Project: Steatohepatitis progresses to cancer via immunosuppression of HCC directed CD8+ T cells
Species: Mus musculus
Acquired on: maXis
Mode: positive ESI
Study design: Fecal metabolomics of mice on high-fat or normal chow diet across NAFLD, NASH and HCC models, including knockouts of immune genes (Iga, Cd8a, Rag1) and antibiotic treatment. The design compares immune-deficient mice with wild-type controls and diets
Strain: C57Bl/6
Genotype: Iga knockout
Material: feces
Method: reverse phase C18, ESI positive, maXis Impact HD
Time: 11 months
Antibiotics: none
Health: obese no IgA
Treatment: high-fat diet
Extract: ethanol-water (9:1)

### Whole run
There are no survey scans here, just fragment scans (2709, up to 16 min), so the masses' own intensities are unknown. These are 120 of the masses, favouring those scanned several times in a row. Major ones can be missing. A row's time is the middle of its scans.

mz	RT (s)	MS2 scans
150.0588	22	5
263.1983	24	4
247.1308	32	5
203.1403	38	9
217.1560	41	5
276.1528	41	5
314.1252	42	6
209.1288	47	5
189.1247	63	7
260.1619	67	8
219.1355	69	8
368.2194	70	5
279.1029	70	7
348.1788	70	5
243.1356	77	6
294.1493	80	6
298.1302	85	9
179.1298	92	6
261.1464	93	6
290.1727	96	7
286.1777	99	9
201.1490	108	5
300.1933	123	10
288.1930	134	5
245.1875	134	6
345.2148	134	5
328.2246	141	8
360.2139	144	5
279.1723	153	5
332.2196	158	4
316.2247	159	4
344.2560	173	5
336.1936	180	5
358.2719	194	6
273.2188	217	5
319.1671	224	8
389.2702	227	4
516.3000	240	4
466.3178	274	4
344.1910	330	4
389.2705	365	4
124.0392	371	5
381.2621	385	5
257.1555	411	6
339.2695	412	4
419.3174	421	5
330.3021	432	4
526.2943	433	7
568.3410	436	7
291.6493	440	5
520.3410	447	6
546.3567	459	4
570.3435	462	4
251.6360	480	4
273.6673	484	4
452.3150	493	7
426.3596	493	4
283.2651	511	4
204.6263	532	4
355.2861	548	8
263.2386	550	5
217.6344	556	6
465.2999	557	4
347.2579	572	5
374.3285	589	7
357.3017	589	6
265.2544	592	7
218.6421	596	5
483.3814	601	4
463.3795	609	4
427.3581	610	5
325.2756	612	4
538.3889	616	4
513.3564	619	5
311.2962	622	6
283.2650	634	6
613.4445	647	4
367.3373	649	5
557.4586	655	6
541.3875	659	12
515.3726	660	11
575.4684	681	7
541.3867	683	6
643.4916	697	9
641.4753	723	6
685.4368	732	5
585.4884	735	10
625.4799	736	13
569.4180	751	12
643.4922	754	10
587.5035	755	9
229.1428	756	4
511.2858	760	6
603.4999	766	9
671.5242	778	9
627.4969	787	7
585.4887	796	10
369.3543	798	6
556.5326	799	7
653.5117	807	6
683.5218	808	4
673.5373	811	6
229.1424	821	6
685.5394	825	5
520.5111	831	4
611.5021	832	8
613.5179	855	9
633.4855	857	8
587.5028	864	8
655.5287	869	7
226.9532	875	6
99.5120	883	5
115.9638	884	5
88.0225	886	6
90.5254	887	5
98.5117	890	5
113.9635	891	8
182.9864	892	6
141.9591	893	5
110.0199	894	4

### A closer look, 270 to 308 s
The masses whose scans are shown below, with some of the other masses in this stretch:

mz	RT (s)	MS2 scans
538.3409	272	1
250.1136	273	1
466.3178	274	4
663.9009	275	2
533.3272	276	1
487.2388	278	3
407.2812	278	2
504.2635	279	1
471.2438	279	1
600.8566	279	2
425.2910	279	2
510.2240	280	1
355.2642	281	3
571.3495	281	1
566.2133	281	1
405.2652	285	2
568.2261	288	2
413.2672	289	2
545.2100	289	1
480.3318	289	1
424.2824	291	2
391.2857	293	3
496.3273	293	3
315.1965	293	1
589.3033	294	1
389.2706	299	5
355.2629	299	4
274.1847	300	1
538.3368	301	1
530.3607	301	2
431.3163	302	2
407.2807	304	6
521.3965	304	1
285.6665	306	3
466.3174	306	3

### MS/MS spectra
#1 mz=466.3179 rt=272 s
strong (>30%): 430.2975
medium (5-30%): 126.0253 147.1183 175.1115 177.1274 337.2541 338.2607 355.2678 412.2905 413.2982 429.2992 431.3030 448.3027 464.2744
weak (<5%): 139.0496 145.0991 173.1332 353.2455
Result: [M+H]+ of C26H43NO6; a weak lead is glycohyocholic acid, CC(CCC(=O)NCC(=O)O)C1CCC2C3C(O)C(O)C4CC(O)CCC4(C)C3CCC12C or something close to it.
Peak assignments:
  173.1332: C13H17+
  175.1115: C12H15O+
  177.1274: C12H17O+
  337.2541: C24H33O+
  353.2455: C24H33O2+
  430.2975: C26H40NO4+ (2 H2O lost)
  448.3027: C26H42NO5+ (H2O lost)

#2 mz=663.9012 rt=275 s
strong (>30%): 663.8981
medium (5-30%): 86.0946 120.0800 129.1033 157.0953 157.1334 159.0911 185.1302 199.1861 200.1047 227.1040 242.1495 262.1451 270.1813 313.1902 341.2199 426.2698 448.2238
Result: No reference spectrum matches. Formula: undetermined. Fragments with one fitting formula: 129.1033 C6H13N2O+.

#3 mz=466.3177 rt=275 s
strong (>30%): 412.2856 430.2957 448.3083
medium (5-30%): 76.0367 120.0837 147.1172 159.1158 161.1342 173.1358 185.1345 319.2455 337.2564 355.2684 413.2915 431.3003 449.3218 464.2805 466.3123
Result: [M+H]+ of C26H43NO6; a weak lead is glycohyocholic acid, CC(CCC(=O)NCC(=O)O)C1CCC2C3C(O)C(O)C4CC(O)CCC4(C)C3CCC12C or something close to it. Likely class: Steroids and steroid derivatives.
Peak assignments:
  147.1172: C11H15+
  159.1158: C12H15+
  337.2564: C17H37O6+ (C9H7N lost)
  412.2856: C26H38NO3+ (3 H2O lost)
  430.2957: C26H40NO4+ (2 H2O lost)
  448.3083: C26H42NO5+ (H2O lost)
  466.3123: C26H44NO6+ precursor

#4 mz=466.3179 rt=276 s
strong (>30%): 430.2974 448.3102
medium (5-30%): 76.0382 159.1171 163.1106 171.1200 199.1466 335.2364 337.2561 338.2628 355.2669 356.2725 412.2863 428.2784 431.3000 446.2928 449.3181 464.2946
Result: Ion C26H44NO6+, likely [M+H]+ of C26H43NO6; structure open.
Possible structures for C26H43NO6 [M+H]+ (probability):
  CC(CCC(=O)NCC(=O)O)C1CCC2C3(O)CCC4CC(O)CCC4(C)C3CC(O)C12C (9%)
  glycohyocholic acid, CC(CCC(=O)NCC(=O)O)C1CCC2C3C(O)C(O)C4CC(O)CCC4(C)C3CCC12C (6%)
  glycocholic acid, CC(CCC(=O)NCC(=O)O)C1CCC2C3C(O)CC4CC(O)CCC4(C)C3CC(O)C12C (5%)
  CC(CCC(=O)NCC(=O)O)C1CCC2C3CC(O)C4(O)CC(O)CCC4(C)C3CCC12C (3%)
  something else (77%)
Peak assignments:
  76.0382: C2H6NO2+
  159.1171: C12H15+
  163.1106: C11H15O+
  335.2364: C24H31O+
  337.2561: C17H37O6+ (C9H7N lost)
  412.2863: C26H38NO3+ (3 H2O lost)
  430.2974: C26H40NO4+ (2 H2O lost)

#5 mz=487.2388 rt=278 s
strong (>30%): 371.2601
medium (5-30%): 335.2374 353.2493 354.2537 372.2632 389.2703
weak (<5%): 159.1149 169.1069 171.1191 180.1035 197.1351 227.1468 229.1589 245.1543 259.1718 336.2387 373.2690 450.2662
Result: Ion C24H39O8S+, likely [M+H]+ of C24H38O8S; structure open.
Possible structures for C24H38O8S [M+H]+ (probability):
  CC(CCC(=O)O)C1CCC2C3C(OS(=O)(=O)O)CC4CC(=O)CCC4(C)C3CC(O)C12C (32%)
  CC(CCC(=O)O)C1CCC2C3C(O)CC4CC(=O)CCC4(C)C3CC(OS(=O)(=O)O)C12C (in silico) (4%)
  CC(CCC(=O)O)C1CCC2C3C(O)C=C4CC(OS(=O)(=O)O)CCC4(C)C3CC(O)C12C (in silico) (3%)
  something else (61%)
Peak assignments:
  259.1718: C14H27O2S+
  353.2493: C21H37O2S+ (C3H2O6 lost)
  371.2601: C21H39O3S+ (C3O5 lost)
  389.2703: C24H37O4+ (H2O4S lost)

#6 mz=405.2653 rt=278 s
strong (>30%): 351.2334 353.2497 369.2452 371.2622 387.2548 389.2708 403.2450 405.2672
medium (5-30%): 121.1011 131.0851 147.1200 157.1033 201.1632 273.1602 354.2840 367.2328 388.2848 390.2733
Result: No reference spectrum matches. Formula: undetermined. Precursor loses H2O to 387.2548, 3 H2O to 351.2334. Fragments with one fitting formula: 131.0851 C10H11+, 121.1011 C9H13+.

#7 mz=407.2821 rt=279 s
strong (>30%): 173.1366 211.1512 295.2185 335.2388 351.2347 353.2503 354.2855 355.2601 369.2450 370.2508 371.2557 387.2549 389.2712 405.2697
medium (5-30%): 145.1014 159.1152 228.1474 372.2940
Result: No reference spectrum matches. Formula: undetermined. Precursor loses H2O to 389.2712, 3 H2O to 353.2503. Fragments with one fitting formula: 145.1014 C11H13+.

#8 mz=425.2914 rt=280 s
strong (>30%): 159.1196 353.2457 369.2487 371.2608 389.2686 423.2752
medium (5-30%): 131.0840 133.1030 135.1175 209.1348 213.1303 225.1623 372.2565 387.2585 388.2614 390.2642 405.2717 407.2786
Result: Ion formula C24H41O6+; adduct and structure open.

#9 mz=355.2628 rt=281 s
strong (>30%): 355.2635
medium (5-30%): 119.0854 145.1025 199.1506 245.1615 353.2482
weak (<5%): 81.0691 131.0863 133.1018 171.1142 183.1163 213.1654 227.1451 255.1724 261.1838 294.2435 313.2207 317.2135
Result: Ion formula C24H35O2+; adduct and structure open. This scan alone may not settle the call.

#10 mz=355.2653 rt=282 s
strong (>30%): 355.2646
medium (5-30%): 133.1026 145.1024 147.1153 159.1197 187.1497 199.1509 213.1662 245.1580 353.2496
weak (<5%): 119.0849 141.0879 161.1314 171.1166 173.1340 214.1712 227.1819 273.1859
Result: Ion formula C24H35O2+; adduct and structure open. This scan alone may not settle the call.

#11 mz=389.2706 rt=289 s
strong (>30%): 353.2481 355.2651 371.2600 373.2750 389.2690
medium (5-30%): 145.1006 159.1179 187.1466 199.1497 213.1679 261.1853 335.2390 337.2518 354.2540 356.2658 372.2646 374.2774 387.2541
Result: Ion formula C24H37O4+; adduct and structure open.

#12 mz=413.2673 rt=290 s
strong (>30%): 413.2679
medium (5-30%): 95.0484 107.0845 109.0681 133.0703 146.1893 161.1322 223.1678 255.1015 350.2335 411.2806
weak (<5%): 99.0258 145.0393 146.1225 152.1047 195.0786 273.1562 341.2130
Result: Ion formula probably C24H38NaO4+.

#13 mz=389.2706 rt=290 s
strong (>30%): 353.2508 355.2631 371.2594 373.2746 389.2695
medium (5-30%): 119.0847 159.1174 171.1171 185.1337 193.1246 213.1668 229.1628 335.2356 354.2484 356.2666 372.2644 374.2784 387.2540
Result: Ion formula C24H37O4+; adduct and structure open.

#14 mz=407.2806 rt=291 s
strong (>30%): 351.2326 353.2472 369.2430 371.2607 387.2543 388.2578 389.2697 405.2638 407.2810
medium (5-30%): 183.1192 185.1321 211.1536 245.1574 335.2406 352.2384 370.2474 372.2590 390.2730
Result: Ion C24H39O5+, likely [M+H]+ of C24H38O5; structure open.

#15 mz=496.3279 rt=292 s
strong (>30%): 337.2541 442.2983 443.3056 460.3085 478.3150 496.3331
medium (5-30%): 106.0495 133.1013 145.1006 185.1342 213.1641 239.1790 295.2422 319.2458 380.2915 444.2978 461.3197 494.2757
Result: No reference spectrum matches. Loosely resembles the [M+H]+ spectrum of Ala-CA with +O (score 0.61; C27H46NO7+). Formula: undetermined. Precursor loses H2O to 478.3150. Fragments with one fitting formula: 133.1013 C10H13+, 106.0495 C3H8NO3+.

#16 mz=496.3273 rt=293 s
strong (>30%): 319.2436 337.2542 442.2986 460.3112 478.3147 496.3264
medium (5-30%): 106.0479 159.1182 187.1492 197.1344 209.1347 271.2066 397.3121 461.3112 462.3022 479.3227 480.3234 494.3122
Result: [M+H]+ of C27H45NO7; a weak lead is Ser-CA, CC(CCC(=O)NC(CO)C(=O)O)C1CCC2C3C(O)CC4CC(O)CCC4(C)C3CC(O)C12C or something close to it.
Possible structures for C27H45NO7 [M+H]+ (probability):
  Ser-CA, CC(CCC(=O)NC(CO)C(=O)O)C1CCC2C3C(O)CC4CC(O)CCC4(C)C3CC(O)C12C (8%)
  CC(CCC(=O)NCCC(=O)O)C1CCC2C3C(O)CC4CC(O)CC(O)C4(C)C3CC(O)C12C (3%)
  something else (89%)
Peak assignments:
  187.1492: C14H19+
  271.2066: C19H27O+
  319.2436: C24H31+
  337.2542: C24H33O+
  442.2986: C27H40NO4+ (3 H2O lost)
  461.3112: C27H43NO5+•
  478.3147: C27H44NO6+ (H2O lost)
  479.3227: C27H45NO6+•
  496.3264: C27H46NO7+ precursor

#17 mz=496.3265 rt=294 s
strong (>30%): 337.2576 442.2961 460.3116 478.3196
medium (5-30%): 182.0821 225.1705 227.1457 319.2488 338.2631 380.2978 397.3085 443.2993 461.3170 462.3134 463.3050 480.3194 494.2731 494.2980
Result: Ion formula probably C27H46NO7+.
Peak assignments:
  182.0821: C9H12NO3+
  319.2488: C17H35O5+ (C10H11NO2 lost)
  337.2576: C17H37O6+ (C10H9NO lost)
  380.2978: C26H38NO+
  442.2961: C27H40NO4+ (3 H2O lost)
  478.3196: C27H44NO6+ (H2O lost)

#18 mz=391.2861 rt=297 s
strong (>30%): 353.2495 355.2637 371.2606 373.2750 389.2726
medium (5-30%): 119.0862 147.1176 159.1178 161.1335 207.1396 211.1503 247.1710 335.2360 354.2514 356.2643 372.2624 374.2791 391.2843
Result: Ion formula C24H39O4+; adduct and structure open.

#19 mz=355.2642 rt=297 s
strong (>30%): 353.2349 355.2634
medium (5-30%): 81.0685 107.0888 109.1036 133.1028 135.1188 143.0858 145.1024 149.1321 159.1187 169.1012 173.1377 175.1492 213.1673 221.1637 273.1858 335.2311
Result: Ion formula probably C24H35O2+.

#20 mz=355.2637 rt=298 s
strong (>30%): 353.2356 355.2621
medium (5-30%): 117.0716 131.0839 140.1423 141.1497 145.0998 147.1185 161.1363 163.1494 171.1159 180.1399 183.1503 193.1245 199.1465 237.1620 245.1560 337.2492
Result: Ion formula C24H35O2+; adduct and structure open. This scan alone may not settle the call.

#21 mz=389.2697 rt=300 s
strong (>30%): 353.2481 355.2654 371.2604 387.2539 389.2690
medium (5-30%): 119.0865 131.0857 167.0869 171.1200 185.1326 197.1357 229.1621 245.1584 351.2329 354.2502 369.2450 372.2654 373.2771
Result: Ion formula C24H37O4+; adduct and structure open.

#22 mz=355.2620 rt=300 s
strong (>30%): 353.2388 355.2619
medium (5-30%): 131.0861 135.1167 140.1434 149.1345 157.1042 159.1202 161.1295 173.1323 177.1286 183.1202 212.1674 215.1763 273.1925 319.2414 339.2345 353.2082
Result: Ion formula probably C24H35O2+. This scan alone may not settle the call.

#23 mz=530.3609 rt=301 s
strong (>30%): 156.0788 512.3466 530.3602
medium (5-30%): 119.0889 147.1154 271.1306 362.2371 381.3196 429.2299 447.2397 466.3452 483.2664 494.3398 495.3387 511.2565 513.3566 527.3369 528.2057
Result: [M+H]+ of C30H47N3O5; a weak lead is His-CDCA, CC(CCC(=O)NC(Cc1cnc[nH]1)C(=O)O)C1CCC2C3C(O)CC4CC(O)CCC4(C)C3CCC12C or something close to it.

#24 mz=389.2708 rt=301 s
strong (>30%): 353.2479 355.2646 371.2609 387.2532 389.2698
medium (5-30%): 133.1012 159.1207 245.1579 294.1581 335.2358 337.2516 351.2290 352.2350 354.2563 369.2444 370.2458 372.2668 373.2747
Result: Ion formula C24H37O4+; adduct and structure open.

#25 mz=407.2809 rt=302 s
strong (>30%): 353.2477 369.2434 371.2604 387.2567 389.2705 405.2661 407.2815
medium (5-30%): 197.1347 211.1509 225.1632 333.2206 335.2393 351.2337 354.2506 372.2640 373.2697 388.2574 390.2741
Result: Ion C24H39O5+, likely [M+H]+ of C24H38O5; structure open.

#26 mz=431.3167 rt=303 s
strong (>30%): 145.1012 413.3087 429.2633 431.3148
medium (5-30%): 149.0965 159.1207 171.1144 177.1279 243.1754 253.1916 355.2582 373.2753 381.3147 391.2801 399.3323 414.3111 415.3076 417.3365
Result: Ion formula probably C27H43O4+.

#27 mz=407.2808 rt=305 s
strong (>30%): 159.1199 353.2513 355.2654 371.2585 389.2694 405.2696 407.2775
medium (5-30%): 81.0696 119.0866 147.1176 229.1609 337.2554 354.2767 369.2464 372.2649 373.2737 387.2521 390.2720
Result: Ion formula C24H39O5+; adduct and structure open. Possibly formed in the source.

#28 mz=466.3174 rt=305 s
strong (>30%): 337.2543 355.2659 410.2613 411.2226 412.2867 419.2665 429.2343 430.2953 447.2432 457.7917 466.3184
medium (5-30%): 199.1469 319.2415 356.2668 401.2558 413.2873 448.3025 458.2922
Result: Ion formula C26H44NO6+; adduct and structure open.

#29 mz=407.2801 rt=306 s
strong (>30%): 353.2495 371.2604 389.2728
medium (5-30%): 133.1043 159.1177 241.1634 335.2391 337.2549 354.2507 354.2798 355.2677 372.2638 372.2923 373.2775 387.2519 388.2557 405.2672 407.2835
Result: Ion formula C24H39O5+; adduct and structure open. Possibly formed in the source.

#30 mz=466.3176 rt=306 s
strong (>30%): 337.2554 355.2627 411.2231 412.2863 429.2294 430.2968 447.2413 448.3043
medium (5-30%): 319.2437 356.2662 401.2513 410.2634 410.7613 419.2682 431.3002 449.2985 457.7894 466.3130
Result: Ion formula C26H44NO6+; adduct and structure open.

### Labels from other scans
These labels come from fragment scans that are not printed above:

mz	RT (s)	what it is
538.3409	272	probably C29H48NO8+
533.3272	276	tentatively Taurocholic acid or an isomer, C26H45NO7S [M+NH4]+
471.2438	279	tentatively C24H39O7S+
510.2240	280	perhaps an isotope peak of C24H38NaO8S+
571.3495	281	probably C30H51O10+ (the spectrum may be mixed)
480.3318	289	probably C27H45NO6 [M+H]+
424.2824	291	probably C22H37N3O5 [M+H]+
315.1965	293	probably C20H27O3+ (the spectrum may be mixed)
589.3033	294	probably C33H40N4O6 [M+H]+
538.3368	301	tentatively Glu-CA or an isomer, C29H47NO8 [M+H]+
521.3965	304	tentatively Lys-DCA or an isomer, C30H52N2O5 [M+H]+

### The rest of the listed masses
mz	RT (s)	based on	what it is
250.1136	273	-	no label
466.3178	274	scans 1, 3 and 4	tentatively glycohyocholic acid or an isomer, C26H43NO6 [M+H]+
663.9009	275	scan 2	no label
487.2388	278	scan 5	probably C24H38O8S [M+H]+
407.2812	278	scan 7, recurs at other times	no label (perhaps background, or a peak's tail)
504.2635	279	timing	probably [M+NH4]+ of the molecule that gives 487.2388 (C24H38O8S)
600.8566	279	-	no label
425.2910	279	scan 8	probably C24H41O6+
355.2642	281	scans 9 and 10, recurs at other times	probably C24H35O2+ (perhaps background, or a peak's tail)
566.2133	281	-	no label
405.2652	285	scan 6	no label
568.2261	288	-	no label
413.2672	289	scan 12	tentatively C24H38NaO4+
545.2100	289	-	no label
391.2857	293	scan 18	probably C24H39O4+
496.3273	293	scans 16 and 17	tentatively Ser-CA or an isomer, C27H45NO7 [M+H]+
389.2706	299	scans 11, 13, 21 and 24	probably C24H37O4+
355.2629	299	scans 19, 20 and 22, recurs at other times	tentatively C24H35O2+ (perhaps background, or a peak's tail)
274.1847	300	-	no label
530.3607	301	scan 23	tentatively His-CDCA or an isomer, C30H47N3O5 [M+H]+
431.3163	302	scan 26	tentatively C27H43O4+
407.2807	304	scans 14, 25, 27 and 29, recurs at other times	probably C24H38O5 [M+H]+ (perhaps background, or a peak's tail)
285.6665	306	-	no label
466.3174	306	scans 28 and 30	probably C26H44NO6+

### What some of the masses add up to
- At 278 s, 2 masses probably come from one molecule, C24H38O8S: 487.2388 [M+H]+ and 504.2635 [M+NH4]+.